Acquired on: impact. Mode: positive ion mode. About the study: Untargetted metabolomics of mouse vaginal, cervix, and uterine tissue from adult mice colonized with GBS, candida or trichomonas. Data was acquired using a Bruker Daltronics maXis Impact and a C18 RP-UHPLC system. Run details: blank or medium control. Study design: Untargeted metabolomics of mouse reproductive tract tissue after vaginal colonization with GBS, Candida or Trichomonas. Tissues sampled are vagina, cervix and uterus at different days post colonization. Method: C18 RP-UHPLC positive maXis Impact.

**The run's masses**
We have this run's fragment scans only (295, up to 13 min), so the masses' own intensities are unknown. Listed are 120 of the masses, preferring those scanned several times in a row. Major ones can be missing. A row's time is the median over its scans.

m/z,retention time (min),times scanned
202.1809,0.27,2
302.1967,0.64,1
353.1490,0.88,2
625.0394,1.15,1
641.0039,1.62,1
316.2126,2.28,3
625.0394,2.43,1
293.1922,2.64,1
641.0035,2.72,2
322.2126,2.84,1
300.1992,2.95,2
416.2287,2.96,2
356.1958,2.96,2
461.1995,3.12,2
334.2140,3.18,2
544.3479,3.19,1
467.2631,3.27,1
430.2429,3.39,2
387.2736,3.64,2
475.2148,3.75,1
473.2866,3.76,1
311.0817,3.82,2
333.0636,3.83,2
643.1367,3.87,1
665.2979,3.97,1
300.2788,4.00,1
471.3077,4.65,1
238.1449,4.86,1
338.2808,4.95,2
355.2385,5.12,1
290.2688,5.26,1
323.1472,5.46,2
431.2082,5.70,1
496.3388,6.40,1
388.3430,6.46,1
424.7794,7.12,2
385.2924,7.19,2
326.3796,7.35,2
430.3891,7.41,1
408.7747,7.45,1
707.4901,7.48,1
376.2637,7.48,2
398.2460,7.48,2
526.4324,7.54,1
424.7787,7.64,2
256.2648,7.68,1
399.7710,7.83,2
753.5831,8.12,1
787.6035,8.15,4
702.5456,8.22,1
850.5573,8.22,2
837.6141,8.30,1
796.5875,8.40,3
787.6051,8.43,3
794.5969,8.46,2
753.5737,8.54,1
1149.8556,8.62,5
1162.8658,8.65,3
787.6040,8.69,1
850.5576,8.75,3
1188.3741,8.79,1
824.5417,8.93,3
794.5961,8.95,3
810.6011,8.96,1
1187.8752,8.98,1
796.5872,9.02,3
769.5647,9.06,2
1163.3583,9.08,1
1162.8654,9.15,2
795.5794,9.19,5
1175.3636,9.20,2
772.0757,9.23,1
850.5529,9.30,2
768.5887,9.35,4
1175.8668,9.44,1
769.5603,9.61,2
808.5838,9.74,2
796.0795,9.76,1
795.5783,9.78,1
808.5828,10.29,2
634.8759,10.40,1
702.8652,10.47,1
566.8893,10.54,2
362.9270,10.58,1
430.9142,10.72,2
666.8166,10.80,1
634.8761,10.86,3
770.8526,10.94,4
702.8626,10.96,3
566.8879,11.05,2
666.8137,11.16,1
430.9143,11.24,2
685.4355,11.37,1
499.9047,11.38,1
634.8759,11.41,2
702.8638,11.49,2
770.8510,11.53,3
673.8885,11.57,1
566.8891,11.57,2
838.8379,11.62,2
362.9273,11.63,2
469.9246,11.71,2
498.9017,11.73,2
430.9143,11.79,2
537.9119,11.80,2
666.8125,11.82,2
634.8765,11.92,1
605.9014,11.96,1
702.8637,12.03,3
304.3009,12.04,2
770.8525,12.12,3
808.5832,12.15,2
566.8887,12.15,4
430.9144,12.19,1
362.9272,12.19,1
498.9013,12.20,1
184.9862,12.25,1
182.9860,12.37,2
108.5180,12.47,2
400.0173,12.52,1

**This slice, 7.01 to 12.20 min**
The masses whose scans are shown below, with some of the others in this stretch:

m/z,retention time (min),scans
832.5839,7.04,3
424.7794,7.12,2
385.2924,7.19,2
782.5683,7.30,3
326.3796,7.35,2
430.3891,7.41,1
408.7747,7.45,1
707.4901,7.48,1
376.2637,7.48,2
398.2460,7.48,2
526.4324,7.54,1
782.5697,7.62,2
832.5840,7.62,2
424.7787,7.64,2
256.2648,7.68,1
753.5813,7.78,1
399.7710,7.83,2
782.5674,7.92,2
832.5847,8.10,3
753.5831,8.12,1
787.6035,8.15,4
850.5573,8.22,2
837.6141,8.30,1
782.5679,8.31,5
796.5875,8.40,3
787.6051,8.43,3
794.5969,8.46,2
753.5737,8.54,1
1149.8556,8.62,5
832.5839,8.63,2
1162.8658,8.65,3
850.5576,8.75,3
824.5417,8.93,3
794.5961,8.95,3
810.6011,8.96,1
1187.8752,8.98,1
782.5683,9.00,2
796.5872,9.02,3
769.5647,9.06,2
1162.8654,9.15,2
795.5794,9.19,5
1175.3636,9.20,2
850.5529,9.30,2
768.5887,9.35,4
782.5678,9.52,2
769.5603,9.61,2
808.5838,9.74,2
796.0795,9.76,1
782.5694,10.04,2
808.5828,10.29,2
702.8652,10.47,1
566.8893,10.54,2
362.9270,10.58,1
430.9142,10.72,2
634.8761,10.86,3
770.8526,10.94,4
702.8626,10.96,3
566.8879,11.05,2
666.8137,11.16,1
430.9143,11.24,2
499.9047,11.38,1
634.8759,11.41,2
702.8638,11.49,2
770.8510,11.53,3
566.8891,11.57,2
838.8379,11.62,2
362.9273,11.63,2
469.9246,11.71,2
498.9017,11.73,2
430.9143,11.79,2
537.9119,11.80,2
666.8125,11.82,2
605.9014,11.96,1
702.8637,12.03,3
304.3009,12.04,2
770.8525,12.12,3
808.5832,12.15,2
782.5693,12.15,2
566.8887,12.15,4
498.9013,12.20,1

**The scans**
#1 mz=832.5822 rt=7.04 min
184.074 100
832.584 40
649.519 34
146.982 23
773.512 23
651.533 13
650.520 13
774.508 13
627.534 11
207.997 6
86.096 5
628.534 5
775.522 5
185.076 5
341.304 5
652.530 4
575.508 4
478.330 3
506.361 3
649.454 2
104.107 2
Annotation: Best ion formula, uncertain: C46H84NNaO8P+. (p = 0.61). Likely class: Glycerophospholipids.
Peak assignments: 775.522 = C43H77NaO8P+ (loss of C3H7N); 774.508 = C42H74NNaO8P+ (loss of C4H10); 773.512 = C43H75NaO8P+ (loss of C3H9N); 628.534 = C40H70NO4+; 341.304 = C21H41O3+; 146.982 = C2H5NaO4P+; 86.096 = C5H12N+

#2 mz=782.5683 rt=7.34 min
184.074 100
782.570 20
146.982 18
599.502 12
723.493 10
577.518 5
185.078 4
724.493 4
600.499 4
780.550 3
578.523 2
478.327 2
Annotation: The ion is C42H82NNaO8P+. (p = 0.97). Likely class: Glycerophospholipids.
Peak assignments: 782.570 = precursor; 724.493 = C38H72NNaO8P+ (loss of C4H10); 723.493 = C39H73NaO8P+ (loss of C3H9N); 600.499 = C36H67NNaO4+; 146.982 = C2H5NaO4P+

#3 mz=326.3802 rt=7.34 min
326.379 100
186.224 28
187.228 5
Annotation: The ion is C22H48N+. A better scan would help confirm this.

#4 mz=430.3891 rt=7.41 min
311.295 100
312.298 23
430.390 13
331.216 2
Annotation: [M]+ of C25H52NO4; a weak lead is bis(2-hydroxyethyl)-methyl-(2-octadecanoyloxyethyl)azanium, CCCCCCCCCCCCCCCCCC(=O)OCC[N+](C)(CCO)CCO or something close to it. (p = 0.62).
Peak assignments: 430.390 = precursor; 311.295 = C20H39O2+

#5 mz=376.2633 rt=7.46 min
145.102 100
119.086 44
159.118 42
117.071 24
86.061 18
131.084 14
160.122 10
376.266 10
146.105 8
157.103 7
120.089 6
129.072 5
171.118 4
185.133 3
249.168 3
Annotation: Likely formula C26H33NO ([M+H]+, ion C26H34NO+). (p = 0.88).
Peak assignments: 376.266 = precursor; 159.118 = C12H15+; 145.102 = C11H13+; 119.086 = C9H11+; 117.071 = C9H9+; 86.061 = C4H8NO+

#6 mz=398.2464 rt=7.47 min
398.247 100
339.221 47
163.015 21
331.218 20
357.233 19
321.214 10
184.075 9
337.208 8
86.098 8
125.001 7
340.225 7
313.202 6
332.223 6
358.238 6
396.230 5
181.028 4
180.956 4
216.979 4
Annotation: Appears at about the same time as scan 5, and together they fit one molecule, C26H33NO, as [M+H]+ there and [M+Na]+ here. That would make the ion C26H33NNaO+.

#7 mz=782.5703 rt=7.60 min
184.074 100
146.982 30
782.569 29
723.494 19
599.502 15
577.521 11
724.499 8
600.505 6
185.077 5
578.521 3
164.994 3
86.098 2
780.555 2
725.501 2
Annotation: The ion is C42H82NNaO8P+. (p = 0.97). Likely class: Glycerophospholipids.
Peak assignments: 782.569 = precursor; 723.494 = C39H73NaO8P+ (loss of C3H9N); 146.982 = C2H5NaO4P+

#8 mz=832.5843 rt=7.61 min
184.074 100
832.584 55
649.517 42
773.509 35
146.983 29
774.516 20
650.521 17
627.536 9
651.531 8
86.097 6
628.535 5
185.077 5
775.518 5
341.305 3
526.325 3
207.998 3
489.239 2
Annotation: Best ion formula, uncertain: C46H84NNaO8P+. (p = 0.61). Likely class: Glycerophospholipids.
Peak assignments: 774.516 = C43H76NaO8P+•; 773.509 = C43H75NaO8P+ (loss of C3H9N); 146.983 = C2H5NaO4P+; 86.097 = C5H12N+

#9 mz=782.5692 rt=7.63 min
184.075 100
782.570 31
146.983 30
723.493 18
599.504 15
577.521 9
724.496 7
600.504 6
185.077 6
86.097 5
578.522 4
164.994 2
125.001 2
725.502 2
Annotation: The ion is C42H82NNaO8P+. (p = 0.97). Likely class: Glycerophospholipids.
Peak assignments: 782.570 = precursor; 723.493 = C39H73NaO8P+ (loss of C3H9N); 146.983 = C2H5NaO4P+; 86.097 = C5H12N+

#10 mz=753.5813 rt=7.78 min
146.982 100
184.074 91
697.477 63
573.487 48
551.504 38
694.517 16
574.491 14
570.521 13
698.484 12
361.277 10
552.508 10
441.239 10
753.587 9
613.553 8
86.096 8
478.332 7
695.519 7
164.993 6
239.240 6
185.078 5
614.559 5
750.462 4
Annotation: Best ion formula, uncertain: C41H83N2NaO6P+. (p = 0.67).
Peak assignments: 753.587 = precursor; 694.517 = C38H74NNaO6P+ (loss of C3H9N); 570.521 = C36H69NNaO2+; 478.332 = C24H49NO6P+; 441.239 = C21H39NaO6P+; 146.982 = C2H5NaO4P+; 86.096 = C5H12N+

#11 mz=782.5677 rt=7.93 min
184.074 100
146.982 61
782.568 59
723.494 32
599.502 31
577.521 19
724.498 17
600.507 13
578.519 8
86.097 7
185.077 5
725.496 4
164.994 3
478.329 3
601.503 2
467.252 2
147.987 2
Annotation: [M+Na]+ of C42H82NO8P. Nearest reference: PC 34:1; the fit is partial. Sum composition; the individual chains are not resolved. (phosphatidylcholine).
Peak assignments: 782.568 = precursor; 723.494 = C39H73NaO8P+ (loss of C3H9N); 146.982 = C2H5NaO4P+; 86.097 = C5H12N+

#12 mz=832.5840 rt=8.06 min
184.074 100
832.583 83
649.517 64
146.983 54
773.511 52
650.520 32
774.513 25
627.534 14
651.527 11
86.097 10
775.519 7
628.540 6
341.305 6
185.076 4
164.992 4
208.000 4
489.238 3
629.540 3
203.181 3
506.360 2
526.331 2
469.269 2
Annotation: Best ion formula, uncertain: C46H84NNaO8P+. (p = 0.61). Likely class: Glycerophospholipids.
Peak assignments: 773.511 = C43H75NaO8P+ (loss of C3H9N); 341.305 = C21H41O3+; 146.983 = C2H5NaO4P+; 86.097 = C5H12N+

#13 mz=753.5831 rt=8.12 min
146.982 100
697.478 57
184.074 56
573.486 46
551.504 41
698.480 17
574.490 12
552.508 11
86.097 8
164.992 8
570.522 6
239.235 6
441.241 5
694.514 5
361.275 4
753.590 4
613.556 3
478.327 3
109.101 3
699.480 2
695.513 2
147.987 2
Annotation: Best ion formula, uncertain: C41H83N2NaO6P+.

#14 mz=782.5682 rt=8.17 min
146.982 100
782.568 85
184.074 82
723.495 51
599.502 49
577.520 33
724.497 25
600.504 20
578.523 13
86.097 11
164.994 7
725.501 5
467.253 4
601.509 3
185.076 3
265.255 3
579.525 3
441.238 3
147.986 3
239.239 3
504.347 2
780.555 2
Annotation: The ion is C42H82NNaO8P+. (p = 1.00). Likely class: Glycerophospholipids.
Peak assignments: 782.568 = precursor; 723.495 = C39H73NaO8P+ (loss of C3H9N); 146.982 = C2H5NaO4P+; 86.097 = C5H12N+

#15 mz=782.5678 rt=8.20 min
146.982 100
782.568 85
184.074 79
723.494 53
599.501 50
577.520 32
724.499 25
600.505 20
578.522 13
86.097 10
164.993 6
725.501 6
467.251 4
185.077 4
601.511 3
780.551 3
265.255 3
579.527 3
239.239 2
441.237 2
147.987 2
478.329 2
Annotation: The ion is C42H82NNaO8P+. (p = 1.00). Likely class: Glycerophospholipids.
Peak assignments: 782.568 = precursor; 723.494 = C39H73NaO8P+ (loss of C3H9N); 164.993 = C2H7NaO5P+; 146.982 = C2H5NaO4P+; 86.097 = C5H12N+

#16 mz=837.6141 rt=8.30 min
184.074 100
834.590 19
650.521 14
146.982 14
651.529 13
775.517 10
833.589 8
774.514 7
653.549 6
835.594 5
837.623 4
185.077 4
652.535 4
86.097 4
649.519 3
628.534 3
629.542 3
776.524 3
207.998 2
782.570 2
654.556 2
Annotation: Best ion formula, uncertain: C47H86N2O8P+.

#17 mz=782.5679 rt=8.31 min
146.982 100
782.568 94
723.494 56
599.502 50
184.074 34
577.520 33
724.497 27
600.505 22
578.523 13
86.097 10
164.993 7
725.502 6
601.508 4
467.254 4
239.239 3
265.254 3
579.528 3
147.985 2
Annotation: Likely formula C42H82NO8P ([M+Na]+, ion C42H82NNaO8P+). (p = 0.96). Likely class: Glycerophospholipids.
Peak assignments: 782.568 = precursor; 723.494 = C39H73NaO8P+ (loss of C3H9N); 164.993 = C2H7NaO5P+; 146.982 = C2H5NaO4P+; 86.097 = C5H12N+

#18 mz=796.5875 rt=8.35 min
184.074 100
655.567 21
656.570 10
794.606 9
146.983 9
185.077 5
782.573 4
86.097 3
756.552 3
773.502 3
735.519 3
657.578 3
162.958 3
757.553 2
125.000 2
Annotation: The ion is C45H83NO8P+. (p = 1.00). Likely class: Glycerophospholipids.
Peak assignments: 656.570 = C39H79NO4P+; 655.567 = C43H75O4+

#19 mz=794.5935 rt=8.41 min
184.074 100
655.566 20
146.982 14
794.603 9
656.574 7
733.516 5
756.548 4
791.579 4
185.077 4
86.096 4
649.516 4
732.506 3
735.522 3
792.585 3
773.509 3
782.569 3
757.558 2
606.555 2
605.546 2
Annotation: Tentatively the lipid PC 34:0;O2 (C42H84NO10P, [M+H]+). A better scan would help confirm this. (p = 0.52).
Peak assignments: 656.574 = C39H79NO4P+

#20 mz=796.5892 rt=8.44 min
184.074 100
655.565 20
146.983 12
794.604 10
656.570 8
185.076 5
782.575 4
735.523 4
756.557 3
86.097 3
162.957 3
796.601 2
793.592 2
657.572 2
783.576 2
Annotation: The ion is C45H83NO8P+. (p = 1.00). Likely class: Glycerophospholipids.
Peak assignments: 782.575 = C44H81NO8P+ (loss of CH2); 655.565 = C43H75O4+

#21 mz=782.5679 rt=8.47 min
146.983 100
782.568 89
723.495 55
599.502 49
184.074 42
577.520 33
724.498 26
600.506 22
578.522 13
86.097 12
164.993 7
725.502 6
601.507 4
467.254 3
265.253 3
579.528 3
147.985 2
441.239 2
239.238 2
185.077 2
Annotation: The ion is C42H82NNaO8P+. (p = 1.00). Likely class: Glycerophospholipids.
Peak assignments: 782.568 = precursor; 723.495 = C39H73NaO8P+ (loss of C3H9N); 164.993 = C2H7NaO5P+; 146.983 = C2H5NaO4P+; 86.097 = C5H12N+

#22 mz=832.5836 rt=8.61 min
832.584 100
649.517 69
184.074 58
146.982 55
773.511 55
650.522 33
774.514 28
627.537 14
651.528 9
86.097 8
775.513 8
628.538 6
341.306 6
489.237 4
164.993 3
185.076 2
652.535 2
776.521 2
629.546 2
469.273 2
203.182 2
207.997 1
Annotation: Best ion formula, uncertain: C46H84NNaO8P+. (p = 0.61). Likely class: Glycerophospholipids.
Peak assignments: 832.584 = precursor; 774.514 = C43H76NaO8P+•; 773.511 = C43H75NaO8P+ (loss of C3H9N); 489.237 = C25H39NaO6P+; 341.306 = C21H41O3+; 164.993 = C2H7NaO5P+; 146.982 = C2H5NaO4P+; 86.097 = C5H12N+

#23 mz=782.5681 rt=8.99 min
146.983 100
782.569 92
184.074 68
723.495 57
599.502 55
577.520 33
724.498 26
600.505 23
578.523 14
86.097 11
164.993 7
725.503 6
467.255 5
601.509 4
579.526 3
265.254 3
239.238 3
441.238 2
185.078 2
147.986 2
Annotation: The ion is C42H82NNaO8P+. (p = 1.00). Likely class: Glycerophospholipids.
Peak assignments: 782.569 = precursor; 723.495 = C39H73NaO8P+ (loss of C3H9N); 467.255 = C23H41NaO6P+; 164.993 = C2H7NaO5P+; 146.983 = C2H5NaO4P+; 86.097 = C5H12N+

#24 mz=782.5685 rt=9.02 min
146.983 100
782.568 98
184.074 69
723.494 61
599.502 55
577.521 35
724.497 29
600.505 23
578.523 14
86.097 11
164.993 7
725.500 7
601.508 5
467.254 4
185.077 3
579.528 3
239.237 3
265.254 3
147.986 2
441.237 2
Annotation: The ion is C42H82NNaO8P+. (p = 1.00). Likely class: Glycerophospholipids.
Peak assignments: 782.568 = precursor; 723.494 = C39H73NaO8P+ (loss of C3H9N); 164.993 = C2H7NaO5P+; 146.983 = C2H5NaO4P+; 86.097 = C5H12N+

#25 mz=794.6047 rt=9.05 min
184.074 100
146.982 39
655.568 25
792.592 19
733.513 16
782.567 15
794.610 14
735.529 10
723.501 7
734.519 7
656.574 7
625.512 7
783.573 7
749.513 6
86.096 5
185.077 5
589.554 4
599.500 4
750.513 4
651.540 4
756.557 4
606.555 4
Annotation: Probably PC O-38:5, C46H84NO7P, as [M+H]+. (p = 0.76).
Peak assignments: 794.610 = precursor; 735.529 = C43H76O7P+ (loss of C3H9N); 655.568 = C43H75O4+; 589.554 = C39H73O3+; 86.096 = C5H12N+

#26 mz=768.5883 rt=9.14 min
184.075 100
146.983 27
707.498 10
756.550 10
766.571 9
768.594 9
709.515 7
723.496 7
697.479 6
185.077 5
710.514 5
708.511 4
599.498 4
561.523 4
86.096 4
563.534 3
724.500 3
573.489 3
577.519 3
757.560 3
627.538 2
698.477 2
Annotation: Best ion formula, uncertain: C44H83NO7P+. A better scan would help confirm this. (p = 0.80).
Peak assignments: 768.594 = precursor; 710.514 = C40H73NO7P+ (loss of C4H10); 709.515 = C41H74O7P+ (loss of C3H9N)

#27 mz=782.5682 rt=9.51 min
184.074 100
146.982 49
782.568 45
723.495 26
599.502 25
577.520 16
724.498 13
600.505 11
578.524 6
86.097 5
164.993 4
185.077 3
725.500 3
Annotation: The ion is C42H82NNaO8P+. (p = 0.97). Likely class: Glycerophospholipids.
Peak assignments: 782.568 = precursor; 723.495 = C39H73NaO8P+ (loss of C3H9N); 146.982 = C2H5NaO4P+; 86.097 = C5H12N+

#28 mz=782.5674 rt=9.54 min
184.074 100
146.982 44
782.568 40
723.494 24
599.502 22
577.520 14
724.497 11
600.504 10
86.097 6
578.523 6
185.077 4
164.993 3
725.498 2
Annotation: The ion is C42H82NNaO8P+. (p = 0.97). Likely class: Glycerophospholipids.
Peak assignments: 782.568 = precursor; 723.494 = C39H73NaO8P+ (loss of C3H9N); 146.982 = C2H5NaO4P+; 86.097 = C5H12N+

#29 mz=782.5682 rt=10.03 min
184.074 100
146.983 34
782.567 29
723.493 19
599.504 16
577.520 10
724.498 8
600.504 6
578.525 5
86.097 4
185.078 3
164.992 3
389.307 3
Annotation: The ion is C42H82NNaO8P+. (p = 0.97). Likely class: Glycerophospholipids.
Peak assignments: 782.567 = precursor; 723.493 = C39H73NaO8P+ (loss of C3H9N); 146.983 = C2H5NaO4P+; 86.097 = C5H12N+

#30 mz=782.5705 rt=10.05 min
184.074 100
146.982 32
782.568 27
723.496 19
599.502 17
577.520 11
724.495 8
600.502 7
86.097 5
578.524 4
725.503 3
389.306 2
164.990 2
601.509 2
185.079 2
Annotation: The ion is C42H82NNaO8P+. (p = 0.97). Likely class: Glycerophospholipids.
Peak assignments: 782.568 = precursor; 724.495 = C38H72NNaO8P+ (loss of C4H10); 723.496 = C39H73NaO8P+ (loss of C3H9N); 146.982 = C2H5NaO4P+; 86.097 = C5H12N+

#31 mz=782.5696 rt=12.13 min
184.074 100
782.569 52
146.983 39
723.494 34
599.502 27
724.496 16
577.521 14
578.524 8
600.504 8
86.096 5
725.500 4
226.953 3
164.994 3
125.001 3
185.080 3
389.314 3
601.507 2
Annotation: Level 3: C42H82NO8P | [M+Na]+ | PC 34:1 or isomer. Sum composition; the individual chains are not resolved. Compound class: phosphatidylcholine.
Peak assignments: 782.569 = precursor; 723.494 = C39H73NaO8P+ (loss of C3H9N); 146.983 = C2H5NaO4P+; 86.096 = C5H12N+

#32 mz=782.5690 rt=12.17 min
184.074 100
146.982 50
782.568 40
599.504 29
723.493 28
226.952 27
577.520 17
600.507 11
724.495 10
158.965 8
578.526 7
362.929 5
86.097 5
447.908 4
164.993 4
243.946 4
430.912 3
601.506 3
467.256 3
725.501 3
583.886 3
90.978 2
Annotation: The ion is C42H82NNaO8P+. (p = 0.97). Likely class: Glycerophospholipids.
Peak assignments: 782.568 = precursor; 723.493 = C39H73NaO8P+ (loss of C3H9N); 146.982 = C2H5NaO4P+; 86.097 = C5H12N+

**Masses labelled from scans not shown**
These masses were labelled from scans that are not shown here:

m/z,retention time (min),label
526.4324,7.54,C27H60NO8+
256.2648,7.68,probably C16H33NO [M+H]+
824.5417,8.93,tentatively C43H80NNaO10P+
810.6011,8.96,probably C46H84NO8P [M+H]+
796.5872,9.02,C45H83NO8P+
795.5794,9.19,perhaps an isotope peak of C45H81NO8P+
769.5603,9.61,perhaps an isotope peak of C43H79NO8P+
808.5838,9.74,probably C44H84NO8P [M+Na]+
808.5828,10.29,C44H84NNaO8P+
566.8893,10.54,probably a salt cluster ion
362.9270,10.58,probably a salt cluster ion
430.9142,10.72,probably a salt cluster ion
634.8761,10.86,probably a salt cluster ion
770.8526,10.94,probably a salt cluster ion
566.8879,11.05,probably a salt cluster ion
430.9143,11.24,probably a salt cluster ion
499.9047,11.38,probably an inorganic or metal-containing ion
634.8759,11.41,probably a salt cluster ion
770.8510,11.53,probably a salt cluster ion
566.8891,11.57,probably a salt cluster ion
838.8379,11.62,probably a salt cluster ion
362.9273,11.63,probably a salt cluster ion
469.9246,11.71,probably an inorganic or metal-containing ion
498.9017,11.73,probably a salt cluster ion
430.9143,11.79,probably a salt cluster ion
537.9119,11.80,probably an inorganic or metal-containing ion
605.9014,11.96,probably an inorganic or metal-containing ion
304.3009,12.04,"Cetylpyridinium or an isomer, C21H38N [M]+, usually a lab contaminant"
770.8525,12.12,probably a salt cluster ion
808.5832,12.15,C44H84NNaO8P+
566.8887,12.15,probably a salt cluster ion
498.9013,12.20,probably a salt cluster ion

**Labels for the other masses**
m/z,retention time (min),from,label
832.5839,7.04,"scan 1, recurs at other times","tentatively C46H84NNaO8P+ (perhaps background, or a peak's tail)"
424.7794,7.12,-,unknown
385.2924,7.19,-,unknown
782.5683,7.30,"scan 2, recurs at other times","C42H82NNaO8P+ (perhaps background, or a peak's tail)"
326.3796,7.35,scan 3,probably C22H48N+
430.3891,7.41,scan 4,"tentatively bis(2-hydroxyethyl)-methyl-(2-octadecanoyloxyethyl)azanium or an isomer, C25H52NO4 [M]+, usually a lab contaminant"
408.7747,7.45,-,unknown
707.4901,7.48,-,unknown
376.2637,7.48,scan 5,probably C26H33NO [M+H]+
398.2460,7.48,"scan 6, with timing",probably [M+Na]+ of the molecule that gives 376.2637 (C26H33NO)
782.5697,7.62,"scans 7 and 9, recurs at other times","C42H82NNaO8P+ (perhaps background, or a peak's tail)"
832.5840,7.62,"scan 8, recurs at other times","tentatively C46H84NNaO8P+ (perhaps background, or a peak's tail)"
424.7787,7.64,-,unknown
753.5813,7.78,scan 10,tentatively C41H83N2NaO6P+
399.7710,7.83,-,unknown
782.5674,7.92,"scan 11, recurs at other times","tentatively PC 34:1 or an isomer, C42H82NO8P [M+Na]+ (perhaps background, or a peak's tail)"
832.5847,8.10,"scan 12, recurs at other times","tentatively C46H84NNaO8P+ (perhaps background, or a peak's tail)"
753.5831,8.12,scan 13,tentatively C41H83N2NaO6P+
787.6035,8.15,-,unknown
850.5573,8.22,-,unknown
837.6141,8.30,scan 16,tentatively C47H86N2O8P+
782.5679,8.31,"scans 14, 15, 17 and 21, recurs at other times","probably C42H82NO8P [M+Na]+ (perhaps background, or a peak's tail)"
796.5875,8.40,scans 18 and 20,C45H83NO8P+
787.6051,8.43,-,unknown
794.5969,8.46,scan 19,"tentatively PC 34:0;O2, C42H84NO10P [M+H]+"
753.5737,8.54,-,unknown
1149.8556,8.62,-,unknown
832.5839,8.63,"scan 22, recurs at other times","tentatively C46H84NNaO8P+ (perhaps background, or a peak's tail)"
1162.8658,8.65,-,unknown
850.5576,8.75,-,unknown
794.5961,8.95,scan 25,"likely PC O-38:5, C46H84NO7P [M+H]+"
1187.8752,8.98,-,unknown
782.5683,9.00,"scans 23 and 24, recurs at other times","C42H82NNaO8P+ (perhaps background, or a peak's tail)"
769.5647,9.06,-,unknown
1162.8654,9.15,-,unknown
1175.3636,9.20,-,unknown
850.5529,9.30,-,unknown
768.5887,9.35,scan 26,tentatively C44H83NO7P+
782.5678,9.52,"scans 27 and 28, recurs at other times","C42H82NNaO8P+ (perhaps background, or a peak's tail)"
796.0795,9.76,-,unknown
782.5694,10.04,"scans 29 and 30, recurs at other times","C42H82NNaO8P+ (perhaps background, or a peak's tail)"
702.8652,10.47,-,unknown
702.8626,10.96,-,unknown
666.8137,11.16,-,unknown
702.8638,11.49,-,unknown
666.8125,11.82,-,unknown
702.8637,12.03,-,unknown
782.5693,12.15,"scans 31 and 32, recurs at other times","tentatively PC 34:1 or an isomer, C42H82NO8P [M+Na]+ (perhaps background, or a peak's tail)"

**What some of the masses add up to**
- At 7.48 min, 2 masses probably come from one molecule, C26H33NO: 376.2637 [M+H]+ and 398.2460 [M+Na]+.